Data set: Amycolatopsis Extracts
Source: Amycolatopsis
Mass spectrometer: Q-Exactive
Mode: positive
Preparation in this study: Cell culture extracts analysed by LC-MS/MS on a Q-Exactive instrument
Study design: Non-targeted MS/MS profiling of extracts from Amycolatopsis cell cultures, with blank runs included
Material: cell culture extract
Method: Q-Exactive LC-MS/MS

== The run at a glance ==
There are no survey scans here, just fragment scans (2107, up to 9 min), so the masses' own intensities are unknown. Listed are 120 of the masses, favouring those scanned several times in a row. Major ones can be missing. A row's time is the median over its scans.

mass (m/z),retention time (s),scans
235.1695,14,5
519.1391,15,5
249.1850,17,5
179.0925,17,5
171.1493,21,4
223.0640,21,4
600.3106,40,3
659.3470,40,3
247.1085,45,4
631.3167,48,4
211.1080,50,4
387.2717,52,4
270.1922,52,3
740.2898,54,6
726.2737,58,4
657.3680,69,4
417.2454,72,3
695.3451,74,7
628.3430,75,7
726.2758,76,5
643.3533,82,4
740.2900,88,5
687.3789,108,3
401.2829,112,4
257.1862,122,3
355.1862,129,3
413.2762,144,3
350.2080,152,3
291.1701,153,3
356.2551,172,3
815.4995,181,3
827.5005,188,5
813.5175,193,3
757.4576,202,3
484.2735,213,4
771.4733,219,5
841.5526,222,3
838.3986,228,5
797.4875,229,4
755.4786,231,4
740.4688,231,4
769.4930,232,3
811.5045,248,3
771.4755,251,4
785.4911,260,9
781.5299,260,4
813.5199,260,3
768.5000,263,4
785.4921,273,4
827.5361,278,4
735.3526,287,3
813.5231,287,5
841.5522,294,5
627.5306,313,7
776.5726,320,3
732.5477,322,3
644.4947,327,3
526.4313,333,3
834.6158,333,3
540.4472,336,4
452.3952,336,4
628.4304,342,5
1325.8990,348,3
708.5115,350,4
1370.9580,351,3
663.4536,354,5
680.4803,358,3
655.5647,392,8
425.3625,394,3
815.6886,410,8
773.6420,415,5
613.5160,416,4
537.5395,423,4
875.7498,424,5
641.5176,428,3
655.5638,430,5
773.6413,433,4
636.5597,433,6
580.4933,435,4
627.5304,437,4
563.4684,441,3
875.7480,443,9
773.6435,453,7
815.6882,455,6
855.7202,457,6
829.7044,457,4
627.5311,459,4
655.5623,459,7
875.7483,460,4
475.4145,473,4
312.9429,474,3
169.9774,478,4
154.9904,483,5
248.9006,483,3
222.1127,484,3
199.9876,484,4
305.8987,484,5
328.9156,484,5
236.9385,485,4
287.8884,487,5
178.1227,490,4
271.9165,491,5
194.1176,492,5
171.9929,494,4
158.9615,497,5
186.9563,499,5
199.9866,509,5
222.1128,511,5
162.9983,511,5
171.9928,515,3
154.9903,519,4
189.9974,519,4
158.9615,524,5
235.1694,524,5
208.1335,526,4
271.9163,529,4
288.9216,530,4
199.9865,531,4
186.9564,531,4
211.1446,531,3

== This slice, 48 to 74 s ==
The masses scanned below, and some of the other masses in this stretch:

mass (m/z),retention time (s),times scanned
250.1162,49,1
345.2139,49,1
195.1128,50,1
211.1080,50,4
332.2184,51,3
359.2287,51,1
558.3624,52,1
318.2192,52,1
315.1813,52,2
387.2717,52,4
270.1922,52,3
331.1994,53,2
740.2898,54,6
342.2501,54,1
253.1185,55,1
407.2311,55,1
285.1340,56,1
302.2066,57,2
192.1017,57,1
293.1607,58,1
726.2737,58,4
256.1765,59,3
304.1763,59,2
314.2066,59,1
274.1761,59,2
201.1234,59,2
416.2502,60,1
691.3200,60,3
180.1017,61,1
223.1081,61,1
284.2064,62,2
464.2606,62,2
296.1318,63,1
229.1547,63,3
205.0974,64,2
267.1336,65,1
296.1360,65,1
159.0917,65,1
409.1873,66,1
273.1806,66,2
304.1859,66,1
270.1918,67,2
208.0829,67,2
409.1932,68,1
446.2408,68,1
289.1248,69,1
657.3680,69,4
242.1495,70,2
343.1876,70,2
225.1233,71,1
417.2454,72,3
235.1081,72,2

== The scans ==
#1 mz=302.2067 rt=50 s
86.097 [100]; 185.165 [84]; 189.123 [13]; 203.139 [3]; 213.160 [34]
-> Ion C14H28N3O4+, likely [M+H]+ of C14H27N3O4; structure open.
Assigned peaks: 213.160 C11H21N2O2+ (loss of C3H7NO2) | 189.123 C8H17N2O3+ | 185.165 C10H21N2O+ | 86.097 C5H12N+

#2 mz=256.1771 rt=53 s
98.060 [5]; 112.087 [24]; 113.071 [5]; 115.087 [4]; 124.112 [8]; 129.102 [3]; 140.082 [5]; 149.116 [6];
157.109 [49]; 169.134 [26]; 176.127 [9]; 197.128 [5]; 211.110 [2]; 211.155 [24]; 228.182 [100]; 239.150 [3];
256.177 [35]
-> Ion formula probably C11H22N5O2+. Likely class: Carboxylic acids and derivatives.
Assigned peaks: 256.177 C11H22N5O2+ (precursor) | 228.182 C10H22N5O+ (loss of CO) | 211.155 C10H19N4O+ (loss of CH3NO) | 197.128 C10H17N2O2+ (loss of CH5N3) | 169.134 C9H17N2O+ (loss of C2H5N3O) | 157.109 C6H13N4O+ (loss of C5H9NO) | 140.082 C6H10N3O+ | 124.112 C8H14N+ | 113.071 C5H9N2O+ | 112.087 C5H10N3+ | 98.060 C5H8NO+

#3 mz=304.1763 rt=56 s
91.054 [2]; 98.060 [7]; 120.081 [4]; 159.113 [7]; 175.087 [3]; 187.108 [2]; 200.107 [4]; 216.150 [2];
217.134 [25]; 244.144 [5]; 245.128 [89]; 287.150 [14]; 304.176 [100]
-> Likely N=C(N)NCCCC1NC(=O)C(Cc2ccccc2)NC1=O or a close isomer (C15H21N5O2, [M+H]+).
Assigned peaks: 304.176 C15H22N5O2+ (precursor) | 287.150 C15H19N4O2+ (loss of NH3) | 245.128 C14H17N2O2+ (loss of CH5N3) | 244.144 C14H18N3O+ (loss of CH4N2O) | 217.134 C13H17N2O+ (loss of C2H5N3O) | 200.107 C13H14NO+ | 159.113 C7H15N2O2+ | 120.081 C8H10N+ | 98.060 C5H8NO+

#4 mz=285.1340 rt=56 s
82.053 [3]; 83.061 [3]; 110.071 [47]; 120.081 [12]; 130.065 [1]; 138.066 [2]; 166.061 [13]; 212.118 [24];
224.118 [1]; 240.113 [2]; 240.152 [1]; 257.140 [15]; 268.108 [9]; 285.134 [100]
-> Likely CYCLO(-HIS-PHE), O=C1NC(Cc2cnc[nH]2)C(=O)NC1Cc1ccccc1 or a close isomer (C15H16N4O2, [M+H]+).
Assigned peaks: 285.134 C15H17N4O2+ (precursor) | 268.108 C15H14N3O2+ (loss of NH3) | 257.140 C14H17N4O+ (loss of CO) | 212.118 C13H14N3+ (loss of C2H3NO2) | 166.061 C7H8N3O2+ | 120.081 C8H10N+ | 110.071 C5H8N3+ | 83.061 C4H7N2+

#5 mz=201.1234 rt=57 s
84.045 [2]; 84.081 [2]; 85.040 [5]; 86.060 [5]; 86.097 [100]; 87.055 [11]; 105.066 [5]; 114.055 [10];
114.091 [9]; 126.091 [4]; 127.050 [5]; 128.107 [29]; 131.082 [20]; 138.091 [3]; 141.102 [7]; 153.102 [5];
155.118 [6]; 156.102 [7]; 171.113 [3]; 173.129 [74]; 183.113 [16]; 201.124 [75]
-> Composition C9H17N2O3+; not identified further. Likely class: Carboxylic acids and derivatives.
Assigned peaks: 201.124 C9H17N2O3+ (precursor) | 183.113 C9H15N2O2+ (loss of H2O) | 173.129 C8H17N2O2+ (loss of CO) | 156.102 C8H14NO2+ (loss of CH3NO) | 155.118 C8H15N2O+ (loss of CH2O2) | 153.102 C8H13N2O+ (loss of CH4O2) | 141.102 C7H13N2O+ (loss of C2H4O2) | 131.082 C5H11N2O2+ (loss of C4H6O) | 128.107 C7H14NO+ (loss of C2H3NO2) | 127.050 C5H7N2O2+ (loss of C4H10O) | 114.091 C6H12NO+ (loss of C3H5NO2) | 114.055 C5H8NO2+ (loss of C4H9NO) | 105.066 C3H9N2O2+ (loss of C6H8O) | 87.055 C3H7N2O+ | 86.097 C5H12N+ | 86.060 C4H8NO+ | 85.040 C3H5N2O+

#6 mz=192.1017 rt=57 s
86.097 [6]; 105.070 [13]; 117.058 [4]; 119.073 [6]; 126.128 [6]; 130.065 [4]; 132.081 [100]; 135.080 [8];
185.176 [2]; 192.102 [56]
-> Composition C11H14NO2+; not identified further.
Assigned peaks: 192.102 C11H14NO2+ (precursor) | 135.080 C9H11O+ (loss of C2H3NO) | 132.081 C9H10N+ (loss of C2H4O2) | 130.065 C9H8N+ (loss of C2H6O2) | 105.070 C8H9+ (loss of C3H5NO2)

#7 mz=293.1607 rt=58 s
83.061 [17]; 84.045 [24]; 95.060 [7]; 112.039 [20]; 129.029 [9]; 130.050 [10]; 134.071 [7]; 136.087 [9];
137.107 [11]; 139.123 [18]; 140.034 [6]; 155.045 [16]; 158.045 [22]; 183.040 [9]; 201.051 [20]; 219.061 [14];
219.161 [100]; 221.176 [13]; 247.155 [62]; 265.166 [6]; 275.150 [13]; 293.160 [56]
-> Composition C14H21N4O3+; not identified further. This scan alone may not settle the call.
Assigned peaks: 293.160 C14H21N4O3+ (precursor) | 275.150 C14H19N4O2+ (loss of H2O) | 265.166 C13H21N4O2+ (loss of CO) | 247.155 C13H19N4O+ (loss of CH2O2) | 221.176 C12H21N4+ (loss of C2O3) | 219.161 C12H19N4+ (loss of C2H2O3) | 155.045 C6H7N2O3+ | 140.034 C6H6NO3+ | 139.123 C8H15N2+ | 137.107 C8H13N2+ | 136.087 C7H10N3+ | 134.071 C7H8N3+ | 130.050 C5H8NO3+ | 129.029 C4H5N2O3+ | 112.039 C5H6NO2+ | 95.060 C5H7N2+ | 84.045 C4H6NO+ | 83.061 C4H7N2+

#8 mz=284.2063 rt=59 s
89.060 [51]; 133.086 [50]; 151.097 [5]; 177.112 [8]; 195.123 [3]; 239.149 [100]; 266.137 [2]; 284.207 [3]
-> [M+NH4]+ of C12H26O6; best candidate, uncertain: 3,6,9,12,15-Pentaoxaheptadecan-1-ol, CCOCCOCCOCCOCCOCCO.
Chance of each structure for C12H26O6 [M+NH4]+: 3,6,9,12,15-Pentaoxaheptadecan-1-ol, CCOCCOCCOCCOCCOCCO: 0.55 | not listed: 0.45
Assigned peaks: 284.207 C12H30NO6+ (precursor) | 239.149 C10H23O6+ (loss of C2H7N) | 151.097 C6H15O4+ | 133.086 C6H13O3+ | 89.060 C4H9O2+

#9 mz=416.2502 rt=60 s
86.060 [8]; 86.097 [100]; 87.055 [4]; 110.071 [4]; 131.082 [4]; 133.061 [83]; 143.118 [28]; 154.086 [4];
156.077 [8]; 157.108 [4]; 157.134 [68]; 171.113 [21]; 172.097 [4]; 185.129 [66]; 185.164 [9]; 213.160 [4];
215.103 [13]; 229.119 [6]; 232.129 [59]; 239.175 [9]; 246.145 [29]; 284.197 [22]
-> Ion C18H34N5O6+, likely [M+H]+ of C18H33N5O6; structure open.
Chance of each structure for C18H33N5O6 [M+H]+: CC(C)CC(NC(=O)C(C)N)C(=O)NC(C(=O)NC(CC(N)=O)C(=O)O)C(C)C (in silico): 0.07 | CCC(C)C(NC(=O)C(C)N)C(=O)NC(C(=O)NC(CC(N)=O)C(=O)O)C(C)C (in silico): 0.04 | not listed: 0.89
Assigned peaks: 284.197 C14H26N3O3+ | 246.145 C10H20N3O4+ | 239.175 C13H23N2O2+ | 232.129 C9H18N3O4+ | 229.119 C10H17N2O4+ | 215.103 C9H15N2O4+ | 213.160 C11H21N2O2+ | 185.164 C10H21N2O+ | 185.129 C9H17N2O2+ | 171.113 C8H15N2O2+ | 157.134 C8H17N2O+ | 156.077 C6H10N3O2+ | 143.118 C7H15N2O+ | 133.061 C4H9N2O3+ | 131.082 C5H11N2O2+ | 87.055 C3H7N2O+ | 86.097 C5H12N+ | 86.060 C4H8NO+

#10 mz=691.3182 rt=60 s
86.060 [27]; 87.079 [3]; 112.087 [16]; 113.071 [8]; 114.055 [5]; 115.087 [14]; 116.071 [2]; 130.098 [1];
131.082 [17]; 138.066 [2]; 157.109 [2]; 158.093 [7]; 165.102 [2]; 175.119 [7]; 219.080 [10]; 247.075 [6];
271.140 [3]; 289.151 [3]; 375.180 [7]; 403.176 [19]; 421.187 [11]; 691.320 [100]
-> Low-mass fragments fit 131.082 C5H11N2O2+, 116.071 C5H10NO2+, 115.087 C5H11N2O+, 114.055 C5H8NO2+, 113.071 C5H9N2O+, 86.060 C4H8NO+.

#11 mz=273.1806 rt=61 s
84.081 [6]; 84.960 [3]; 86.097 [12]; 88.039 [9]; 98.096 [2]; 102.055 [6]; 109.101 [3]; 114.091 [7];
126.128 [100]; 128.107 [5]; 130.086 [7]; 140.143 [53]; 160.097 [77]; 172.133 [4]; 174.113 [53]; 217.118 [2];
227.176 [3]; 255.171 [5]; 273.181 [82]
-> Ion formula probably C13H25N2O4+.
Assigned peaks: 273.181 C13H25N2O4+ (precursor) | 255.171 C13H23N2O3+ (loss of H2O) | 174.113 C8H16NO3+ (loss of C5H9NO) | 172.133 C9H18NO2+ | 160.097 C7H14NO3+ | 140.143 C9H18N+ | 130.086 C6H12NO2+ | 128.107 C7H14NO+ | 126.128 C8H16N+ | 114.091 C6H12NO+ | 102.055 C4H8NO2+ | 88.039 C3H6NO2+ | 86.097 C5H12N+ | 84.081 C5H10N+

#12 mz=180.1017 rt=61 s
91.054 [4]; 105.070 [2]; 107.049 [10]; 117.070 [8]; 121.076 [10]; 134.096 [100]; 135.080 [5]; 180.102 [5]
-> Tentatively N-Methylphenylalanine, CNC(Cc1ccccc1)C(=O)O or a related isomer (C10H13NO2, [M+H]+).
Chance of each structure for C10H13NO2 [M+H]+: N-Methylphenylalanine, CNC(Cc1ccccc1)C(=O)O: 0.30 | not listed: 0.70
Assigned peaks: 180.102 C10H14NO2+ (precursor) | 135.080 C9H11O+ (loss of CH3NO) | 134.096 C9H12N+ (loss of CH2O2) | 117.070 C9H9+ (loss of CH5NO2) | 107.049 C7H7O+ (loss of C3H7NO)

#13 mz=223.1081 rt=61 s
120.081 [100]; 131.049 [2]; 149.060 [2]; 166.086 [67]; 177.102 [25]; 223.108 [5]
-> C11H14N2O3, seen as [M+H]+. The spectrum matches Glycyl-L-phenylalanine, NCC(=O)NC(Cc1ccccc1)C(=O)O (MSI level 2).
Assigned peaks: 223.108 C11H15N2O3+ (precursor) | 177.102 C10H13N2O+ (loss of CH2O2) | 166.086 C9H12NO2+ from *NC(Cc1ccccc1)C(=O)O | 149.060 C9H9O2+ from *C(Cc1ccccc1)C(=O)O | 131.049 C9H7O+ (loss of C2H8N2O2) | 120.081 C8H10N+ phenylalanine immonium

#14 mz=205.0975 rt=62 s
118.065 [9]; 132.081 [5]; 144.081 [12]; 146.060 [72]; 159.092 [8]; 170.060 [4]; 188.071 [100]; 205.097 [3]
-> [M+H]+, C11H12N2O2, C(=O)(O)C(N)Cc1c[nH]c2ccccc12, Tryptophan [level 2] Ambiguous: O=C(O)CNCc1c[nH]c2ccccc12 fits too.
Assigned peaks: 205.097 C11H13N2O2+ (precursor) | 188.071 C11H10NO2+ (loss of NH3) | 170.060 C11H8NO+ (loss of H2O + NH3) | 159.092 C10H11N2+ (loss of CH2O2) | 146.060 C9H8NO+ (loss of C2H5NO) | 144.081 C10H10N+ (loss of CH3NO2) | 132.081 C9H10N+ (loss of C2H3NO2) | 118.065 C8H8N+ (loss of C3H5NO2)

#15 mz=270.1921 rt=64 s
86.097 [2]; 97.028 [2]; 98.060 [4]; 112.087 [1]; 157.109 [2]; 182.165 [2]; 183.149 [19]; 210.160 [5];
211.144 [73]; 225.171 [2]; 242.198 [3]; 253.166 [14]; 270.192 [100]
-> Composition C12H24N5O2+; not identified further.
Assigned peaks: 270.192 C12H24N5O2+ (precursor) | 253.166 C12H21N4O2+ (loss of NH3) | 211.144 C11H19N2O2+ (loss of CH5N3) | 210.160 C11H20N3O+ (loss of CH4N2O) | 183.149 C10H19N2O+ (loss of C2H5N3O) | 98.060 C5H8NO+

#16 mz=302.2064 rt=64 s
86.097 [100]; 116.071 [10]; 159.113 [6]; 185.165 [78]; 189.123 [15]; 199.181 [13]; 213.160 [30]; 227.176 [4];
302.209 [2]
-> Ion C14H28N3O4+, likely [M+H]+ of C14H27N3O4; structure open.
Assigned peaks: 302.209 C14H28N3O4+ (precursor) | 227.176 C12H23N2O2+ (loss of C2H5NO2) | 213.160 C11H21N2O2+ (loss of C3H7NO2) | 199.181 C11H23N2O+ | 189.123 C8H17N2O3+ | 185.165 C10H21N2O+ | 159.113 C7H15N2O2+ | 116.071 C5H10NO2+ | 86.097 C5H12N+

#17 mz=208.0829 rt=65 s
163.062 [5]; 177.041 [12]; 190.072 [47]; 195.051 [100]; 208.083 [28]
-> Ion C8H10N5O2+, likely [M+H]+ of C8H9N5O2; structure open. Much of the strong signal is not assigned to this ion.

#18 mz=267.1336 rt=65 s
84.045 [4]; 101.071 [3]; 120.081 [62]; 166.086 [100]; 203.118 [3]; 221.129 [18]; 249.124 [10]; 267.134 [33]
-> Likely H-Thr-Phe-OH, CC(O)C(N)C(=O)NC(Cc1ccccc1)C(=O)O or a close isomer (C13H18N2O4, [M+H]+).
Assigned peaks: 267.134 C13H19N2O4+ (precursor) | 249.124 C13H17N2O3+ (loss of H2O) | 221.129 C12H17N2O2+ (loss of CH2O2) | 166.086 C9H12NO2+ | 120.081 C8H10N+

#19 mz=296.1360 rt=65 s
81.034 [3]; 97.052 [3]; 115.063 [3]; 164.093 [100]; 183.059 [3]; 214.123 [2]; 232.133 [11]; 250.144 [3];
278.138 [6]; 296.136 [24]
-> Ion C12H18N5O4+, likely [M+H]+ of C12H17N5O4; structure open.
Chance of each structure for C12H17N5O4 [M+H]+: N6,N6-Dimethyladenosine, CN(C)c1ncnc2c1ncn2C1OC(CO)C(O)C1O: 0.16 | not listed: 0.84
Assigned peaks: 296.136 C12H18N5O4+ (precursor) | 164.093 C7H10N5+

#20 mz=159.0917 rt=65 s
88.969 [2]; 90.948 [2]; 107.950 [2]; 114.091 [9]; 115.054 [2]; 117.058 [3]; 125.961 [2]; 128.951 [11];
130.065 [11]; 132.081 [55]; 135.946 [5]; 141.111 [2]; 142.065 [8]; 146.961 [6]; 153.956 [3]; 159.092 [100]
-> Composition C10H11N2+; not identified further.
Assigned peaks: 159.092 C10H11N2+ (precursor) | 142.065 C10H8N+ (loss of NH3) | 132.081 C9H10N+ (loss of HCN) | 130.065 C9H8N+ (loss of CH3N) | 115.054 C9H7+ (loss of CH4N2)

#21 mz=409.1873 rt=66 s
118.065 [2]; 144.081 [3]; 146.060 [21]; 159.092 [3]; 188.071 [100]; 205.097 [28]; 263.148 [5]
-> Comes out with scan 14, and together they fit one molecule, C11H12N2O2, as [M+H]+ there and [2M+H]+ here. That would make the ion C22H25N4O4+.
Assigned peaks: 205.097 C11H13N2O2+ | 188.071 C11H10NO2+ | 146.060 C9H8NO+

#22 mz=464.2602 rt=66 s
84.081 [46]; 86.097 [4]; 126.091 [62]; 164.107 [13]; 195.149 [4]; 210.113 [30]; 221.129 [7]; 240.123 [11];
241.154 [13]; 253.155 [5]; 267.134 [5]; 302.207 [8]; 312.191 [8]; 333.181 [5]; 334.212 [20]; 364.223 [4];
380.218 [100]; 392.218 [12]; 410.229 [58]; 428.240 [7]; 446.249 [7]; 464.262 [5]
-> Ion C20H38N3O9+, likely [M+H]+ of C20H37N3O9; structure open.
Assigned peaks: 464.262 C20H38N3O9+ (precursor) | 446.249 C20H36N3O8+ (loss of H2O) | 428.240 C20H34N3O7+ (loss of 2 H2O) | 410.229 C20H32N3O6+ (loss of 3 H2O) | 392.218 C20H30N3O5+ | 380.218 C19H30N3O5+ | 364.223 C19H30N3O4+ | 334.212 C18H28N3O3+ | 333.181 C18H25N2O4+ | 312.191 C15H26N3O4+ | 302.207 C14H28N3O4+ | 253.155 C13H21N2O3+ | 241.154 C12H21N2O3+ | 240.123 C12H18NO4+ | 221.129 C12H17N2O2+ | 210.113 C11H16NO3+ | 195.149 C11H19N2O+ | 164.107 C10H14NO+ | 126.091 C7H12NO+ | 84.081 C5H10N+

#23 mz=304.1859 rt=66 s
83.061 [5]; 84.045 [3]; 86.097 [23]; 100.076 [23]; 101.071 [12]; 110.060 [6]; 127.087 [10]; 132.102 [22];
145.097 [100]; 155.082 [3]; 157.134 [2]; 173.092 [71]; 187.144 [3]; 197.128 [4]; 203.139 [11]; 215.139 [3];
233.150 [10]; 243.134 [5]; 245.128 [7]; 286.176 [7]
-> Ion C13H26N3O5+, likely [M+H]+ of C13H25N3O5; structure open. Likely class: Polypeptides.
Chance of each structure for C13H25N3O5 [M+H]+: Ala-Thr-Leu, CC(C)CC(NC(=O)C(NC(=O)C(C)N)C(C)O)C(=O)O: 0.11 | Thr-Ala-Leu, CC(C)CC(NC(=O)C(C)NC(=O)C(N)C(C)O)C(=O)O: 0.06 | Ala-Thr-Ile, CCC(C)C(NC(=O)C(NC(=O)C(C)N)C(C)O)C(=O)O: 0.04 | not listed: 0.79
Assigned peaks: 286.176 C13H24N3O4+ (loss of H2O) | 243.134 C11H19N2O4+ (loss of C2H7NO) | 233.150 C10H21N2O4+ (loss of C3H5NO) | 203.139 C9H19N2O3+ | 173.092 C7H13N2O3+ | 145.097 C6H13N2O2+ | 132.102 C6H14NO2+ | 127.087 C6H11N2O+ | 110.060 C6H8NO+ | 101.071 C4H9N2O+ | 100.076 C5H10NO+ | 86.097 C5H12N+ | 83.061 C4H7N2+

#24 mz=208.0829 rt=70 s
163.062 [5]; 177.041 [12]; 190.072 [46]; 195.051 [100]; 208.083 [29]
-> Ion C8H10N5O2+, likely [M+H]+ of C8H9N5O2; structure open. Much of the strong signal is not assigned to this ion.

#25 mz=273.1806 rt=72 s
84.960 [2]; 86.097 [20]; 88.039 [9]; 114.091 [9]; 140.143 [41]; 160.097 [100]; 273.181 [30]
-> Ion formula probably C13H25N2O4+. Likely class: Carboxylic acids and derivatives.
Assigned peaks: 273.181 C13H25N2O4+ (precursor) | 160.097 C7H14NO3+ | 140.143 C9H18N+ | 114.091 C6H12NO+ | 88.039 C3H6NO2+ | 86.097 C5H12N+

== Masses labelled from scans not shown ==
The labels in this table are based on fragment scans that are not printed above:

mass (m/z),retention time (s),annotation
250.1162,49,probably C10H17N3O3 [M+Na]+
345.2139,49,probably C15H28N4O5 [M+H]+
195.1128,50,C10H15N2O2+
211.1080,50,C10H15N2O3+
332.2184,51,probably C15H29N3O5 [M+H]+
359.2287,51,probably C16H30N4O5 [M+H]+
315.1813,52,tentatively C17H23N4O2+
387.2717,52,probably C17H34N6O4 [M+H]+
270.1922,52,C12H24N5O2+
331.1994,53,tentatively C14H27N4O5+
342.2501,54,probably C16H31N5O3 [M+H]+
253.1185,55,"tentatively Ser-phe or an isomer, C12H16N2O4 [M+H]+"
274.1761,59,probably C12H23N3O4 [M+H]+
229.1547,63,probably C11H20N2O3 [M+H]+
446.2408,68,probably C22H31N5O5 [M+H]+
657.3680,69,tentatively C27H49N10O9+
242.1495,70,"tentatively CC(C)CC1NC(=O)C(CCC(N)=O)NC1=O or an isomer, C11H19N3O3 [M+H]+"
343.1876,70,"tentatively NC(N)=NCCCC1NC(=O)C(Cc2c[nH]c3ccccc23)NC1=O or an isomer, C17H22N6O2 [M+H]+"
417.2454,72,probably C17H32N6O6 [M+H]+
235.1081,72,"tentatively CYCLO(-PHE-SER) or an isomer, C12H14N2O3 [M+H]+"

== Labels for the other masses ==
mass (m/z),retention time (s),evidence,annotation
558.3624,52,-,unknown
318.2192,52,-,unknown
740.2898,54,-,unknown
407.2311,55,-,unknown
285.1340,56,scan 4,"likely CYCLO(-HIS-PHE) or an isomer, C15H16N4O2 [M+H]+"
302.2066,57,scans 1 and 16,probably C14H27N3O4 [M+H]+
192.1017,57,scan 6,C11H14NO2+
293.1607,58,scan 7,probably C14H21N4O3+
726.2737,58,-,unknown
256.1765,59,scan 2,tentatively C11H22N5O2+
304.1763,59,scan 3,"likely N=C(N)NCCCC1NC(=O)C(Cc2ccccc2)NC1=O or an isomer, C15H21N5O2 [M+H]+"
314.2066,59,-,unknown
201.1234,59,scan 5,C9H17N2O3+
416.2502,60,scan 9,probably C18H33N5O6 [M+H]+
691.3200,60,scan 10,unknown
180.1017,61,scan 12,"tentatively N-Methylphenylalanine or an isomer, C10H13NO2 [M+H]+"
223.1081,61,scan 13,"putatively Glycyl-L-phenylalanine, C11H14N2O3 [M+H]+"
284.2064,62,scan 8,"tentatively 3,6,9,12,15-Pentaoxaheptadecan-1-ol, C12H26O6 [M+NH4]+, usually a lab contaminant"
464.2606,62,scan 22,probably C20H37N3O9 [M+H]+
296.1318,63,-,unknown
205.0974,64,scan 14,"putatively Tryptophan or an isomer, C11H12N2O2 [M+H]+"
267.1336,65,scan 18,"likely H-Thr-Phe-OH or an isomer, C13H18N2O4 [M+H]+"
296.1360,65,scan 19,probably C12H17N5O4 [M+H]+
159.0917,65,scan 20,C10H11N2+
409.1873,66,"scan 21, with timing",probably [2M+H]+ of the molecule that gives 205.0974 (putatively Tryptophan or an isomer)
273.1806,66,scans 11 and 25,tentatively C13H25N2O4+
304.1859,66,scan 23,probably C13H25N3O5 [M+H]+
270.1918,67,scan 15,C12H24N5O2+
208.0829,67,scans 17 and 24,probably C8H9N5O2 [M+H]+ (the spectrum may be mixed)
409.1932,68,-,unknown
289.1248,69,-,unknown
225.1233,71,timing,probably [M+H-NH3]+ of the molecule that gives 242.1495 (tentatively CC(C)CC1NC(=O)C(CCC(N)=O)NC1=O or an isomer)

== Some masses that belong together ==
- At 64 s, 2 masses probably come from one molecule, putatively Tryptophan or an isomer (C11H12N2O2): 205.0974 [M+H]+ and 409.1873 [2M+H]+.
- At 70 s, 2 masses probably come from one molecule, tentatively CC(C)CC1NC(=O)C(CCC(N)=O)NC1=O or an isomer (C11H19N3O3): 242.1495 [M+H]+ and 225.1233 [M+H-NH3]+.